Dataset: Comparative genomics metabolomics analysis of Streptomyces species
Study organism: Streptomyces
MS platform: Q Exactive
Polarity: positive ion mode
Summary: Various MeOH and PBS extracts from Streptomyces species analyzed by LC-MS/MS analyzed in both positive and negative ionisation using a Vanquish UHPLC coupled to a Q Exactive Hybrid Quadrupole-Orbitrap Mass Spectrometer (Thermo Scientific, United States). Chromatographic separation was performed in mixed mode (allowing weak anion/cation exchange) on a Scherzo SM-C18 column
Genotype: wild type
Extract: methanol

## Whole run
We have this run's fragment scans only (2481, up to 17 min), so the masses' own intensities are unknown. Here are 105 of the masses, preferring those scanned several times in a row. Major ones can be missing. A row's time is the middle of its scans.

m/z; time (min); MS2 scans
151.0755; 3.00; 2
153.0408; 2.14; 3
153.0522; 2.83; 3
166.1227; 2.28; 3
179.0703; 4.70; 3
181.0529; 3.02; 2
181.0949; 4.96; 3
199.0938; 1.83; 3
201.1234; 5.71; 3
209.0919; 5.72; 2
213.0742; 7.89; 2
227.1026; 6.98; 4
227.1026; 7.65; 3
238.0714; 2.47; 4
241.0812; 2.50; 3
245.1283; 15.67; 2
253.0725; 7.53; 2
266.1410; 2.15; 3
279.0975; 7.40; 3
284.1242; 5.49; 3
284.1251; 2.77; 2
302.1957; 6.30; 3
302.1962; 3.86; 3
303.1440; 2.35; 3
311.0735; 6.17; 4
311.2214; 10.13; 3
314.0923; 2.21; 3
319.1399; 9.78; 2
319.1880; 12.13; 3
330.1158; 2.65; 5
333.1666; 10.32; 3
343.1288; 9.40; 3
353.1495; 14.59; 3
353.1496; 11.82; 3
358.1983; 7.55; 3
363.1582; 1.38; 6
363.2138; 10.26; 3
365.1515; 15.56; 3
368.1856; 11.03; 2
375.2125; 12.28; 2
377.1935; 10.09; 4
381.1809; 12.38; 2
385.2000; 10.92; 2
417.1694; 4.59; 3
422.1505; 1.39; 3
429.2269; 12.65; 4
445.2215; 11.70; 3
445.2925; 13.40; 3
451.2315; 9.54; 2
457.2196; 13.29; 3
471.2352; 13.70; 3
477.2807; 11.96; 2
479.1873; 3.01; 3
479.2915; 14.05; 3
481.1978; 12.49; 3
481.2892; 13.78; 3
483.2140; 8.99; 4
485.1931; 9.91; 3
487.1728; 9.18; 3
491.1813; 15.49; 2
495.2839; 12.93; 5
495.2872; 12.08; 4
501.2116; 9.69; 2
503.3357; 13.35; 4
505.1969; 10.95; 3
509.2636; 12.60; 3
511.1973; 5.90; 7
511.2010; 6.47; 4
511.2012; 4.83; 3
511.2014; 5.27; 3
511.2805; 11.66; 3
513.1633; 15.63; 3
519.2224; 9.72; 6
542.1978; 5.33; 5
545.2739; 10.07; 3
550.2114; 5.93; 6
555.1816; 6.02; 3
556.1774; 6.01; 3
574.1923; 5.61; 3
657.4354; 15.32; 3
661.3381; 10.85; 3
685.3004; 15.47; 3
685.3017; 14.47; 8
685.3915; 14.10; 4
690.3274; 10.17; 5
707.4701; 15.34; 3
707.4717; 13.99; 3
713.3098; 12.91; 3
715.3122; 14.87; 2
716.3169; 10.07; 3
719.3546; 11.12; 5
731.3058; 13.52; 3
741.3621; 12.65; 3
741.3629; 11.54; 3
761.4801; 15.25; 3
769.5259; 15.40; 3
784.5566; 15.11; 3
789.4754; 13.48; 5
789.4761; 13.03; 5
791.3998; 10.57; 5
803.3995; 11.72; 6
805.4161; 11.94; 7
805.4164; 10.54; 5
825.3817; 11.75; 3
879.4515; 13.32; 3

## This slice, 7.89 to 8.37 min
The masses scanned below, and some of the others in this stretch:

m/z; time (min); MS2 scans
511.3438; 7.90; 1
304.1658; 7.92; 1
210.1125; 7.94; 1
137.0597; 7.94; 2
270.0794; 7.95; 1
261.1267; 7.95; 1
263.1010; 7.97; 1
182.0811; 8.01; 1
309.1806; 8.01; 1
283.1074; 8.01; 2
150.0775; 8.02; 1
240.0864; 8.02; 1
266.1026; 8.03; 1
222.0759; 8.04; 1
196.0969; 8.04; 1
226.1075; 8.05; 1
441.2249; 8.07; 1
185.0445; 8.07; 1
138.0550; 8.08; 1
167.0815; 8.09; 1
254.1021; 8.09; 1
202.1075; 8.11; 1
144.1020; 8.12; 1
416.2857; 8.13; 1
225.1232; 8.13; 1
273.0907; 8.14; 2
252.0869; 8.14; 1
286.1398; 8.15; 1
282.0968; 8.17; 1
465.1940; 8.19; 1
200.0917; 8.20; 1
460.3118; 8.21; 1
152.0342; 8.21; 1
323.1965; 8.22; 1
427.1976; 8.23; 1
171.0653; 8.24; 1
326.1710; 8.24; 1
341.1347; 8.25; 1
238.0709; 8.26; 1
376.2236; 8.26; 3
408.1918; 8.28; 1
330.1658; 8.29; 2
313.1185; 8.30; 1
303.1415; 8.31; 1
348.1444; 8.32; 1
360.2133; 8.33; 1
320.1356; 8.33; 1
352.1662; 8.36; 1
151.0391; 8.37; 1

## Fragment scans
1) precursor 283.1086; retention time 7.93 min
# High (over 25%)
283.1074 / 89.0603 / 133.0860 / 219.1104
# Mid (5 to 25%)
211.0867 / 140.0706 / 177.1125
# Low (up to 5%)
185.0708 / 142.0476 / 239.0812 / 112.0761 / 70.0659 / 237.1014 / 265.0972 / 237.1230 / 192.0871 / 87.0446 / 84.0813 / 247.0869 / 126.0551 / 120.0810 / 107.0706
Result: C16H15N2O3+; most likely C16H14N2O3 as [M+H]+. No structure assigned. This scan alone may not settle the call. Estimated probability 0.82.
Peak formulas, by exact mass:
  283.1074: precursor
  211.0867: C13H11N2O+ (C3H4O2 lost)
  185.0708: C11H9N2O+ (C5H6O2 lost)
  140.0706: C7H10NO2+ (C9H5NO lost)

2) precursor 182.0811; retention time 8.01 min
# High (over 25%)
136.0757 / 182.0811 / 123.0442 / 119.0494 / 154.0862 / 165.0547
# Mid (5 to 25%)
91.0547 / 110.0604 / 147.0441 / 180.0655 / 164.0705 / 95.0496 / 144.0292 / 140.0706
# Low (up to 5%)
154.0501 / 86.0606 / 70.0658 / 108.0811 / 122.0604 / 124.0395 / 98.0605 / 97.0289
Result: Composition C9H12NO3+; not identified further. Estimated probability 1.00.
Peak formulas, by exact mass:
  182.0811: precursor
  165.0547: C9H9O3+ (NH3 lost)
  164.0705: C9H10NO2+ (H2O lost)
  154.0862: C8H12NO2+ (CO lost)
  154.0501: C7H8NO3+ (C2H4 lost)
  147.0441: C9H7O2+ (H2O + NH3 lost)
  140.0706: C7H10NO2+ (C2H2O lost)
  136.0757: C8H10NO+ (CH2O2 lost)
  123.0442: C7H7O2+ (C2H5NO lost)
  119.0494: C8H7O+ (CH5NO2 lost)
  110.0604: C6H8NO+ (C3H4O2 lost)
  95.0496: C6H7O+ (C3H5NO2 lost)
  91.0547: C7H7+ (C2H5NO3 lost)
  86.0606: C4H8NO+ (C5H4O2 lost)

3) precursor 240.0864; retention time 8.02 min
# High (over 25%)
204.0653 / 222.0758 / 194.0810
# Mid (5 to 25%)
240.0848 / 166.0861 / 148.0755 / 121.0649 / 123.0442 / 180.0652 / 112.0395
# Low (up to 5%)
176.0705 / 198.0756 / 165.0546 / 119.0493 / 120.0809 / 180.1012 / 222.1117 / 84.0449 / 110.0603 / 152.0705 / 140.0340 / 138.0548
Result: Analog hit: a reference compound | CC(O)CNc1c(O)cccc1C(=O)O | [M+H]+ | delta +27.9949 | +CO. Ion C11H14NO5+, neutral C11H13NO5. The link is tentative.
Peak formulas, by exact mass:
  240.0848: precursor
  222.0758: C11H12NO4+ (H2O lost)
  204.0653: C11H10NO3+ (2 H2O lost)
  194.0810: C10H12NO3+ (CH2O2 lost)
  176.0705: C10H10NO2+ (CH2O2 + H2O lost)
  166.0861: C9H12NO2+ (C2H2O3 lost)
  148.0755: C9H10NO+ (C2H4O4 lost)
  120.0809: C8H10N+ (C3H4O5 lost)

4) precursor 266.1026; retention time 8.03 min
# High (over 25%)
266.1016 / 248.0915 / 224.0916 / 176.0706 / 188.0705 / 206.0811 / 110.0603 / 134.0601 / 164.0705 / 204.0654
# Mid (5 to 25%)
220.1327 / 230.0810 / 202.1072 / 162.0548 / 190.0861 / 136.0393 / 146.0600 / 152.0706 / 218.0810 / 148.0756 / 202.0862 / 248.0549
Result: Composition C13H16NO5+; not identified further. Estimated probability 1.00.
Peak formulas, by exact mass:
  266.1016: precursor
  248.0915: C13H14NO4+ (H2O lost)
  230.0810: C13H12NO3+ (2 H2O lost)
  224.0916: C11H14NO4+ (C2H2O lost)
  218.0810: C12H12NO3+ (CH4O2 lost)
  206.0811: C11H12NO3+ (C2H4O2 lost)
  204.0654: C11H10NO3+ (C2H6O2 lost)
  202.0862: C12H12NO2+ (CH2O2 + H2O lost)
  190.0861: C11H12NO2+ (C2H4O3 lost)
  188.0705: C11H10NO2+ (C2H6O3 lost)
  176.0706: C10H10NO2+ (C3H6O3 lost)
  164.0705: C9H10NO2+ (C4H6O3 lost)
  162.0548: C9H8NO2+ (C4H8O3 lost)
  152.0706: C8H10NO2+ (C5H6O3 lost)
  148.0756: C9H10NO+ (C4H6O4 lost)
  146.0600: C9H8NO+ (C4H8O4 lost)
  136.0393: C7H6NO2+ (C6H10O3 lost)
  134.0601: C8H8NO+ (C5H8O4 lost)
  110.0603: C6H8NO+ (C7H8O4 lost)

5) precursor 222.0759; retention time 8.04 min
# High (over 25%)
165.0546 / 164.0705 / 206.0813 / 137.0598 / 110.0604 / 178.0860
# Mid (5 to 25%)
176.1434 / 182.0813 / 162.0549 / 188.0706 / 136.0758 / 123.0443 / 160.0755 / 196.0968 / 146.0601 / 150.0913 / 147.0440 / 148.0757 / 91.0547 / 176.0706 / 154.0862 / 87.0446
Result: Composition C11H12NO4+; not identified further. Estimated probability 0.99.
Peak formulas, by exact mass:
  178.0860: C10H12NO2+ (CO2 lost)
  176.0706: C10H10NO2+ (CH2O2 lost)
  165.0546: C9H9O3+ (C2H3NO lost)
  164.0705: C9H10NO2+ (C2H2O2 lost)
  162.0549: C9H8NO2+ (C2H4O2 lost)
  160.0755: C10H10NO+ (CH2O3 lost)
  150.0913: C9H12NO+ (C2O3 lost)
  148.0757: C9H10NO+ (C2H2O3 lost)
  147.0440: C9H7O2+ (C2H5NO2 lost)
  146.0601: C9H8NO+ (C2H4O3 lost)
  137.0598: C8H9O2+ (C3H3NO2 lost)
  136.0758: C8H10NO+ (C3H2O3 lost)
  123.0443: C7H7O2+ (C4H5NO2 lost)
  110.0604: C6H8NO+ (C5H4O3 lost)
  91.0547: C7H7+ (C4H5NO4 lost)
  87.0446: C4H7O2+ (C7H5NO2 lost)

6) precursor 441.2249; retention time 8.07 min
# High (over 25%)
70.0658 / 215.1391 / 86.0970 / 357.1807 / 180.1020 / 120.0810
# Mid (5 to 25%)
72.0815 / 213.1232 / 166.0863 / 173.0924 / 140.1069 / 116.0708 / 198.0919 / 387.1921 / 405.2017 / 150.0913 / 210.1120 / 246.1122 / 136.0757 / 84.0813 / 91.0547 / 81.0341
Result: Low-mass fragments fit 173.0924 C7H13N2O3+, 150.0913 C9H12NO+, 140.1069 C8H14NO+, 136.0757 C8H10NO+, 120.0810 C8H10N+, 116.0708 C5H10NO2+, 91.0547 C7H7+, 86.0970 C5H12N+, 84.0813 C5H10N+. No formula scored well. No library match.

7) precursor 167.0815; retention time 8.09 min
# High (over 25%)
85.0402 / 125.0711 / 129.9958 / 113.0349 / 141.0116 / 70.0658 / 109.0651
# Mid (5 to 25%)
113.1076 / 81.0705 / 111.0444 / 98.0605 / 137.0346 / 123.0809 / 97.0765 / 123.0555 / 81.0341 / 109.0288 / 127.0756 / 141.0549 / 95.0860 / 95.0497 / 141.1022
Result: Composition C8H11N2O2+; not identified further. Estimated probability 0.98.
Peak formulas, by exact mass:
  137.0346: C6H5N2O2+ (C2H6 lost)
  125.0711: C6H9N2O+ (C2H2O lost)
  123.0555: C6H7N2O+ (C2H4O lost)
  113.0349: C4H5N2O2+ (C4H6 lost)
  111.0444: C6H7O2+ (C2H4N2 lost)
  109.0651: C7H9O+ (CH2N2O lost)
  109.0288: C6H5O2+ (C2H6N2 lost)
  98.0605: C5H8NO+ (C3H3NO lost)
  97.0765: C5H9N2+ (C3H2O2 lost)
  95.0860: C7H11+ (CN2O2 lost)
  95.0497: C6H7O+ (C2H4N2O lost)
  85.0402: C3H5N2O+ (C5H6O lost)
  81.0705: C6H9+ (C2H2N2O2 lost)
  81.0341: C5H5O+ (C3H6N2O lost)
  70.0658: C4H8N+ (C4H3NO2 lost)

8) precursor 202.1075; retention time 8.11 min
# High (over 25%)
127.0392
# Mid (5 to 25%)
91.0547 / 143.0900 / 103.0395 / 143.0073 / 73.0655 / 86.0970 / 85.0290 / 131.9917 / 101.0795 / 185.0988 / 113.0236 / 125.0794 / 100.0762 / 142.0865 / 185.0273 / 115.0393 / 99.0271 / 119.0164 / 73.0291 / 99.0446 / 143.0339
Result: Composition C9H16NO4+; not identified further. Estimated probability 0.97.
Peak formulas, by exact mass:
  143.0339: C6H7O4+ (C3H9N lost)
  127.0392: C6H7O3+ (C3H9NO lost)
  115.0393: C5H7O3+ (C4H9NO lost)
  113.0236: C5H5O3+ (C4H11NO lost)
  103.0395: C4H7O3+ (C5H9NO lost)
  99.0446: C5H7O2+ (C4H9NO2 lost)
  91.0547: C7H7+
  85.0290: C4H5O2+ (C5H11NO2 lost)
  73.0655: C4H9O+ (C5H7NO3 lost)
  73.0291: C3H5O2+ (C6H11NO2 lost)

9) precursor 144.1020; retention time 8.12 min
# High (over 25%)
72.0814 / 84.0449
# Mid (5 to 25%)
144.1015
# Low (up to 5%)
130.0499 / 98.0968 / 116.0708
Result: Composition C7H14NO2+; not identified further. Estimated probability 1.00.
Peak formulas, by exact mass:
  144.1015: precursor
  84.0449: C4H6NO+ (C3H8O lost)
  72.0814: C4H10N+ (C3H4O2 lost)

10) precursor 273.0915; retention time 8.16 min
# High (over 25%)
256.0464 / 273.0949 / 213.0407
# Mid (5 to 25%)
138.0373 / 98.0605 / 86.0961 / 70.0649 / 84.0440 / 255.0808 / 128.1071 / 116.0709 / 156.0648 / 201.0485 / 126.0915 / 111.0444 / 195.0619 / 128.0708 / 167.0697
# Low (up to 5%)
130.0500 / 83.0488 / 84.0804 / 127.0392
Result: Low-mass fragments fit 128.1071 C7H14NO+, 128.0708 C6H10NO2+, 126.0915 C7H12NO+, 116.0709 C5H10NO2+, 111.0444 C6H7O2+, 98.0605 C5H8NO+, 70.0649 C4H8N+. No formula scored well. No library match.

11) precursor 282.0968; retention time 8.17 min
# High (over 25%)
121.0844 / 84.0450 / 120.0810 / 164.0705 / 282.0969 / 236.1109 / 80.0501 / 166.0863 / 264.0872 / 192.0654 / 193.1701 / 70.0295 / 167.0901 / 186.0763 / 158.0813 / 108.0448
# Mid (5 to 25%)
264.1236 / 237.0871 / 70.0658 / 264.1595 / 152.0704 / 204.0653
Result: Tentative composition C13H16NO6+. Estimated probability 0.55.
Peak formulas, by exact mass:
  282.0969: precursor
  264.0872: C13H14NO5+ (H2O lost)
  204.0653: C11H10NO3+ (C2H6O3 lost)
  192.0654: C10H10NO3+ (C3H6O3 lost)
  186.0763: C8H12NO4+ (C5H4O2 lost)
  166.0863: C9H12NO2+ (C4H4O4 lost)
  164.0705: C9H10NO2+ (C4H6O4 lost)
  158.0813: C7H12NO3+ (C6H4O3 lost)
  152.0704: C8H10NO2+ (C5H6O4 lost)
  120.0810: C8H10N+ (C5H6O6 lost)
  108.0448: C6H6NO+ (C7H10O5 lost)
  84.0450: C4H6NO+ (C9H10O5 lost)
  80.0501: C5H6N+
  70.0658: C4H8N+
  70.0295: C3H4NO+

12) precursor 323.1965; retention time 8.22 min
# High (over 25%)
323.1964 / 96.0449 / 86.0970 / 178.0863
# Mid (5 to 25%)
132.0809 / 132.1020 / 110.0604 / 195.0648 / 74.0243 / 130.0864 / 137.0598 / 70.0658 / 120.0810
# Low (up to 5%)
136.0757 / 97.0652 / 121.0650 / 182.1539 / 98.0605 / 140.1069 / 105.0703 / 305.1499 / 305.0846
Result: Composition C17H27N2O4+; not identified further. Estimated probability 0.92.
Peak formulas, by exact mass:
  323.1964: precursor
  195.0648: C10H11O4+ (C7H16N2 lost)
  182.1539: C11H20NO+ (C6H7NO3 lost)
  178.0863: C10H12NO2+ (C7H15NO2 lost)
  140.1069: C8H14NO+ (C9H13NO3 lost)
  137.0598: C8H9O2+ (C9H18N2O2 lost)
  136.0757: C8H10NO+ (C9H17NO3 lost)
  132.1020: C6H14NO2+ (C11H13NO2 lost)
  132.0809: C9H10N+ (C8H17NO4 lost)
  130.0864: C6H12NO2+ (C11H15NO2 lost)
  121.0650: C8H9O+
  120.0810: C8H10N+
  110.0604: C6H8NO+
  105.0703: C8H9+
  98.0605: C5H8NO+
  97.0652: C6H9O+
  96.0449: C5H6NO+
  86.0970: C5H12N+
  74.0243: C2H4NO2+
  70.0658: C4H8N+

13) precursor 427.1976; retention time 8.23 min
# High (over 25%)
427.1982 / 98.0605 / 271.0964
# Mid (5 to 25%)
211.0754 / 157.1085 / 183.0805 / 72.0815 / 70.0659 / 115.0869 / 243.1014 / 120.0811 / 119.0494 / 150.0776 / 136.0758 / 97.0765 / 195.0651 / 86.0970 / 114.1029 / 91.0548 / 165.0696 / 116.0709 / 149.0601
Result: C22H27N4O5+; most likely C22H26N4O5 as [M+H]+. No structure assigned. Estimated probability 0.80.
Peak formulas, by exact mass:
  427.1982: precursor
  271.0964: C16H15O4+ (C6H12N4O lost)
  243.1014: C15H15O3+ (C7H12N4O2 lost)
  211.0754: C14H11O2+
  195.0651: C10H11O4+
  183.0805: C13H11O+
  165.0696: C13H9+
  157.1085: C6H13N4O+
  149.0601: C9H9O2+
  136.0758: C8H10NO+
  120.0811: C8H10N+
  119.0494: C8H7O+
  116.0709: C5H10NO2+
  115.0869: C5H11N2O+
  114.1029: C5H12N3+
  98.0605: C5H8NO+
  97.0765: C5H9N2+
  91.0548: C7H7+
  86.0970: C5H12N+
  72.0815: C4H10N+
  70.0659: C4H8N+

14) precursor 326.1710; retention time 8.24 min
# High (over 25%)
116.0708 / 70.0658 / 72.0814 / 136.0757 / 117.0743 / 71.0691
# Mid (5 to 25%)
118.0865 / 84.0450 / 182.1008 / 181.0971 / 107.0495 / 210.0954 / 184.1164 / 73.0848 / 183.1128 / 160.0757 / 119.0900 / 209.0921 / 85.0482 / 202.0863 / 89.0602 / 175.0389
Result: C15H24N3O5+; most likely C15H23N3O5 as [M+H]+. No structure assigned. Estimated probability 0.82.
Peak formulas, by exact mass:
  209.0921: C10H13N2O3+ (C5H11NO2 lost)
  202.0863: C12H12NO2+
  183.1128: C9H15N2O2+ (C6H9NO3 lost)
  181.0971: C9H13N2O2+ (C6H11NO3 lost)
  175.0389: C10H7O3+
  160.0757: C10H10NO+ (C5H14N2O4 lost)
  136.0757: C8H10NO+ (C7H14N2O4 lost)
  118.0865: C5H12NO2+
  116.0708: C5H10NO2+
  107.0495: C7H7O+
  89.0602: C4H9O2+
  84.0450: C4H6NO+
  72.0814: C4H10N+
  70.0658: C4H8N+

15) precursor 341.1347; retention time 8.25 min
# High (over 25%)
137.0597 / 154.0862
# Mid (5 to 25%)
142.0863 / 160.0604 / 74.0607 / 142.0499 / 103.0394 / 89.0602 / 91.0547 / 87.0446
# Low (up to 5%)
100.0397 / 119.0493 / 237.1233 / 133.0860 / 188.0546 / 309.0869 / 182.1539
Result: Tentative composition C15H21N2O7+. Estimated probability 0.67.
Peak formulas, by exact mass:
  237.1233: C12H17N2O3+ (C3H4O4 lost)
  160.0604: C6H10NO4+ (C9H11NO3 lost)
  154.0862: C8H12NO2+ (C7H9NO5 lost)
  142.0863: C7H12NO2+ (C8H9NO5 lost)
  142.0499: C6H8NO3+ (C9H13NO4 lost)
  137.0597: C8H9O2+
  133.0860: C6H13O3+
  119.0493: C8H7O+
  103.0394: C4H7O3+
  100.0397: C4H6NO2+
  91.0547: C7H7+
  89.0602: C4H9O2+
  87.0446: C4H7O2+
  74.0607: C3H8NO+

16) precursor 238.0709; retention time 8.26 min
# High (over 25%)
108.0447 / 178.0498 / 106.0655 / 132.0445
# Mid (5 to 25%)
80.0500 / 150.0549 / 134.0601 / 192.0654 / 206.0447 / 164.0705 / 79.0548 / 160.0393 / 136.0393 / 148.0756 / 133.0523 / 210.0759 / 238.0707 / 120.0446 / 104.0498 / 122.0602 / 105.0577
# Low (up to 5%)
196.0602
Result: C11H12NO5+; most likely C11H11NO5 as [M+H]+. No structure assigned. Estimated probability 0.82.
Peak formulas, by exact mass:
  238.0707: precursor
  210.0759: C10H12NO4+ (CO lost)
  206.0447: C10H8NO4+ (CH4O lost)
  196.0602: C9H10NO4+ (C2H2O lost)
  192.0654: C10H10NO3+ (CH2O2 lost)
  178.0498: C9H8NO3+ (C2H4O2 lost)
  164.0705: C9H10NO2+ (C2H2O3 lost)
  160.0393: C9H6NO2+ (C2H6O3 lost)
  150.0549: C8H8NO2+ (C3H4O3 lost)
  148.0756: C9H10NO+ (C2H2O4 lost)
  136.0393: C7H6NO2+ (C4H6O3 lost)
  134.0601: C8H8NO+ (C3H4O4 lost)
  132.0445: C8H6NO+ (C3H6O4 lost)
  122.0602: C7H8NO+ (C4H4O4 lost)
  120.0446: C7H6NO+ (C4H6O4 lost)
  108.0447: C6H6NO+ (C5H6O4 lost)
  106.0655: C7H8N+ (C4H4O5 lost)
  104.0498: C7H6N+ (C4H6O5 lost)
  80.0500: C5H6N+ (C6H6O5 lost)
  79.0548: C6H7+ (C5H5NO5 lost)

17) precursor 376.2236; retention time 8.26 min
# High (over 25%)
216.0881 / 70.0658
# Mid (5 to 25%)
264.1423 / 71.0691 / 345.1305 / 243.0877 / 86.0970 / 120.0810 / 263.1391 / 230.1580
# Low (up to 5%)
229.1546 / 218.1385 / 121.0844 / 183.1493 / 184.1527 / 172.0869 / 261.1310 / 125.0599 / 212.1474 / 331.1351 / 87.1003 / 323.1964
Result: Tentative composition C20H30N3O4+. This scan alone may not settle the call.

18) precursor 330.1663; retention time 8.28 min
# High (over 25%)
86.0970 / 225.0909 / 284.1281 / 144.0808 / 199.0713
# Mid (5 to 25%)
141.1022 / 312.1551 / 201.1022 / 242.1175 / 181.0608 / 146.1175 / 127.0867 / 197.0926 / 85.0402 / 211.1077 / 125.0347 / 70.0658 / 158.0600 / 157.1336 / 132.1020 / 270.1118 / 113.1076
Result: C14H24N3O6+; most likely C14H23N3O6 as [M+H]+. No structure assigned. Estimated probability 0.77.
Peak formulas, by exact mass:
  312.1551: C14H22N3O5+ (H2O lost)
  225.0909: C13H11N3O+•
  211.1077: C10H15N2O3+ (C4H9NO3 lost)
  201.1022: C12H13N2O+
  199.0713: C8H11N2O4+ (C6H13NO2 lost)
  197.0926: C9H13N2O3+ (C5H11NO3 lost)
  181.0608: C8H9N2O3+ (C6H15NO3 lost)
  158.0600: C10H8NO+
  157.1336: C8H17N2O+ (C6H7NO5 lost)
  146.1175: C7H16NO2+ (C7H8N2O4 lost)
  144.0808: C10H10N+
  141.1022: C7H13N2O+ (C7H11NO5 lost)
  132.1020: C6H14NO2+ (C8H10N2O4 lost)
  127.0867: C6H11N2O+
  125.0347: C5H5N2O2+
  113.1076: C6H13N2+
  86.0970: C5H12N+
  85.0402: C3H5N2O+
  70.0658: C4H8N+

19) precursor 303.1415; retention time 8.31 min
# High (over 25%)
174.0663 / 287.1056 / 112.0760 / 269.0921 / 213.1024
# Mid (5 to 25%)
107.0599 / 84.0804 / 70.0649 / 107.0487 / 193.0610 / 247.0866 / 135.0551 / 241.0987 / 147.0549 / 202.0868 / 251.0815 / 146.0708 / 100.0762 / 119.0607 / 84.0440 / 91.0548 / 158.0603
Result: Low-mass fragments fit 135.0551 C7H7N2O+, 119.0607 C7H7N2+, 112.0760 C6H10NO+, 100.0762 C5H10NO+, 91.0548 C7H7+, 84.0804 C5H10N+, 70.0649 C4H8N+. No formula scored well. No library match.

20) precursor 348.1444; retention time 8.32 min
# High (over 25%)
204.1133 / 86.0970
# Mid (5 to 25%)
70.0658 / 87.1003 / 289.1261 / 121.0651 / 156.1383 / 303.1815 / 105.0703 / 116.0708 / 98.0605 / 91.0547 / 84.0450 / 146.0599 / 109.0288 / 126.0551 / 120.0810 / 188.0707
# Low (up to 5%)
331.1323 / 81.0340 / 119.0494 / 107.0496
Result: Low-mass fragments fit 146.0599 C9H8NO+, 126.0551 C6H8NO2+, 121.0651 C8H9O+, 120.0810 C8H10N+, 116.0708 C5H10NO2+, 109.0288 C6H5O2+, 105.0703 C8H9+, 98.0605 C5H8NO+, 91.0547 C7H7+, 86.0970 C5H12N+, 84.0450 C4H6NO+. No formula scored well. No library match.

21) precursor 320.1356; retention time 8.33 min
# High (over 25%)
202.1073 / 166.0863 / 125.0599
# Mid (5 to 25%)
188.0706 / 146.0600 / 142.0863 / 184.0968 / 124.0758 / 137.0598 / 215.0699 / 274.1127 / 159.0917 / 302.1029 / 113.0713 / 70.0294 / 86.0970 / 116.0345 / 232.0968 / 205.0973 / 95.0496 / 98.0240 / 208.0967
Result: Tentative composition C14H18N5O4+. Estimated probability 0.58.
Peak formulas, by exact mass:
  208.0967: C11H14NO3+ (C3H4N4O lost)
  205.0973: C11H13N2O2+ (C3H5N3O2 lost)
  188.0706: C11H10NO2+ (C3H8N4O2 lost)
  184.0968: C9H14NO3+ (C5H4N4O lost)
  166.0863: C9H12NO2+ (C5H6N4O2 lost)
  159.0917: C10H11N2+ (C4H7N3O4 lost)
  146.0600: C9H8NO+ (C5H10N4O3 lost)
  142.0863: C7H12NO2+ (C7H6N4O2 lost)
  137.0598: C8H9O2+ (C6H9N5O2 lost)
  125.0599: C7H9O2+ (C7H9N5O2 lost)
  124.0758: C7H10NO+ (C7H8N4O3 lost)
  116.0345: C4H6NO3+
  113.0713: C5H9N2O+
  98.0240: C4H4NO2+
  95.0496: C6H7O+
  86.0970: C5H12N+
  70.0294: C3H4NO+

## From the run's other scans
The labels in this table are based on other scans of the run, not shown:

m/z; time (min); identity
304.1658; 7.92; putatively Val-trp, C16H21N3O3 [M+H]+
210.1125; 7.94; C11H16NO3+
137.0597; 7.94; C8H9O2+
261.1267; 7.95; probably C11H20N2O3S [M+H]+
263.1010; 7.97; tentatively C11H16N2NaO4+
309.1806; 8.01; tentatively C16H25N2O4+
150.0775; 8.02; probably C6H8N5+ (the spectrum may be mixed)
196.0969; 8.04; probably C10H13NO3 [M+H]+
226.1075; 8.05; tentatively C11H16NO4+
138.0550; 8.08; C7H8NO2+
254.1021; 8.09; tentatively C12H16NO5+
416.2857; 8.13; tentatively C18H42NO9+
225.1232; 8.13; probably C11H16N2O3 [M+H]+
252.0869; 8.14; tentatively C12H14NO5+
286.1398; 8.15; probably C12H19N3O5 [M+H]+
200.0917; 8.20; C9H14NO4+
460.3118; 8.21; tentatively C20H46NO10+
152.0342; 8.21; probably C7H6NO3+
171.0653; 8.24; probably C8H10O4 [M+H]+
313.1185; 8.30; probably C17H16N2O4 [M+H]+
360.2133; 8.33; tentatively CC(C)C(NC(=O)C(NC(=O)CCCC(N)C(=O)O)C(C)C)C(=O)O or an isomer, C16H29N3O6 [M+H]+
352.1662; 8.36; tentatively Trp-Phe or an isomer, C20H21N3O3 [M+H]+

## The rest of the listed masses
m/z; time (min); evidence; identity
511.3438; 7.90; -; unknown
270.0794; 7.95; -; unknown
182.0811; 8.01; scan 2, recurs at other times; C9H12NO3+ (perhaps background, or a peak's tail)
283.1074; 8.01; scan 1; probably C16H14N2O3 [M+H]+
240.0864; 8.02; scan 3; probably C11H13NO5 [M+H]+
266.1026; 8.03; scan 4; C13H16NO5+
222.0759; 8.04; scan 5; C11H12NO4+
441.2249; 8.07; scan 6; unknown
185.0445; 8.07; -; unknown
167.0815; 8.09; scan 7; C8H11N2O2+
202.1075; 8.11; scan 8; C9H16NO4+
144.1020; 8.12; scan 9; C7H14NO2+
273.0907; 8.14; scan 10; unknown
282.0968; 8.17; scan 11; tentatively C13H16NO6+
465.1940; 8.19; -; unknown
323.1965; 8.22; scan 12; C17H27N2O4+
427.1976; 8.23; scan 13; probably C22H26N4O5 [M+H]+
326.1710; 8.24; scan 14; probably C15H23N3O5 [M+H]+
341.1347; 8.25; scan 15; tentatively C15H21N2O7+
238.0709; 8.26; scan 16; probably C11H11NO5 [M+H]+
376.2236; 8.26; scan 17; tentatively C20H30N3O4+
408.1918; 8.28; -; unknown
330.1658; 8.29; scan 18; probably C14H23N3O6 [M+H]+
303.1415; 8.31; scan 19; unknown
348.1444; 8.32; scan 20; unknown
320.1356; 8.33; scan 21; tentatively C14H18N5O4+
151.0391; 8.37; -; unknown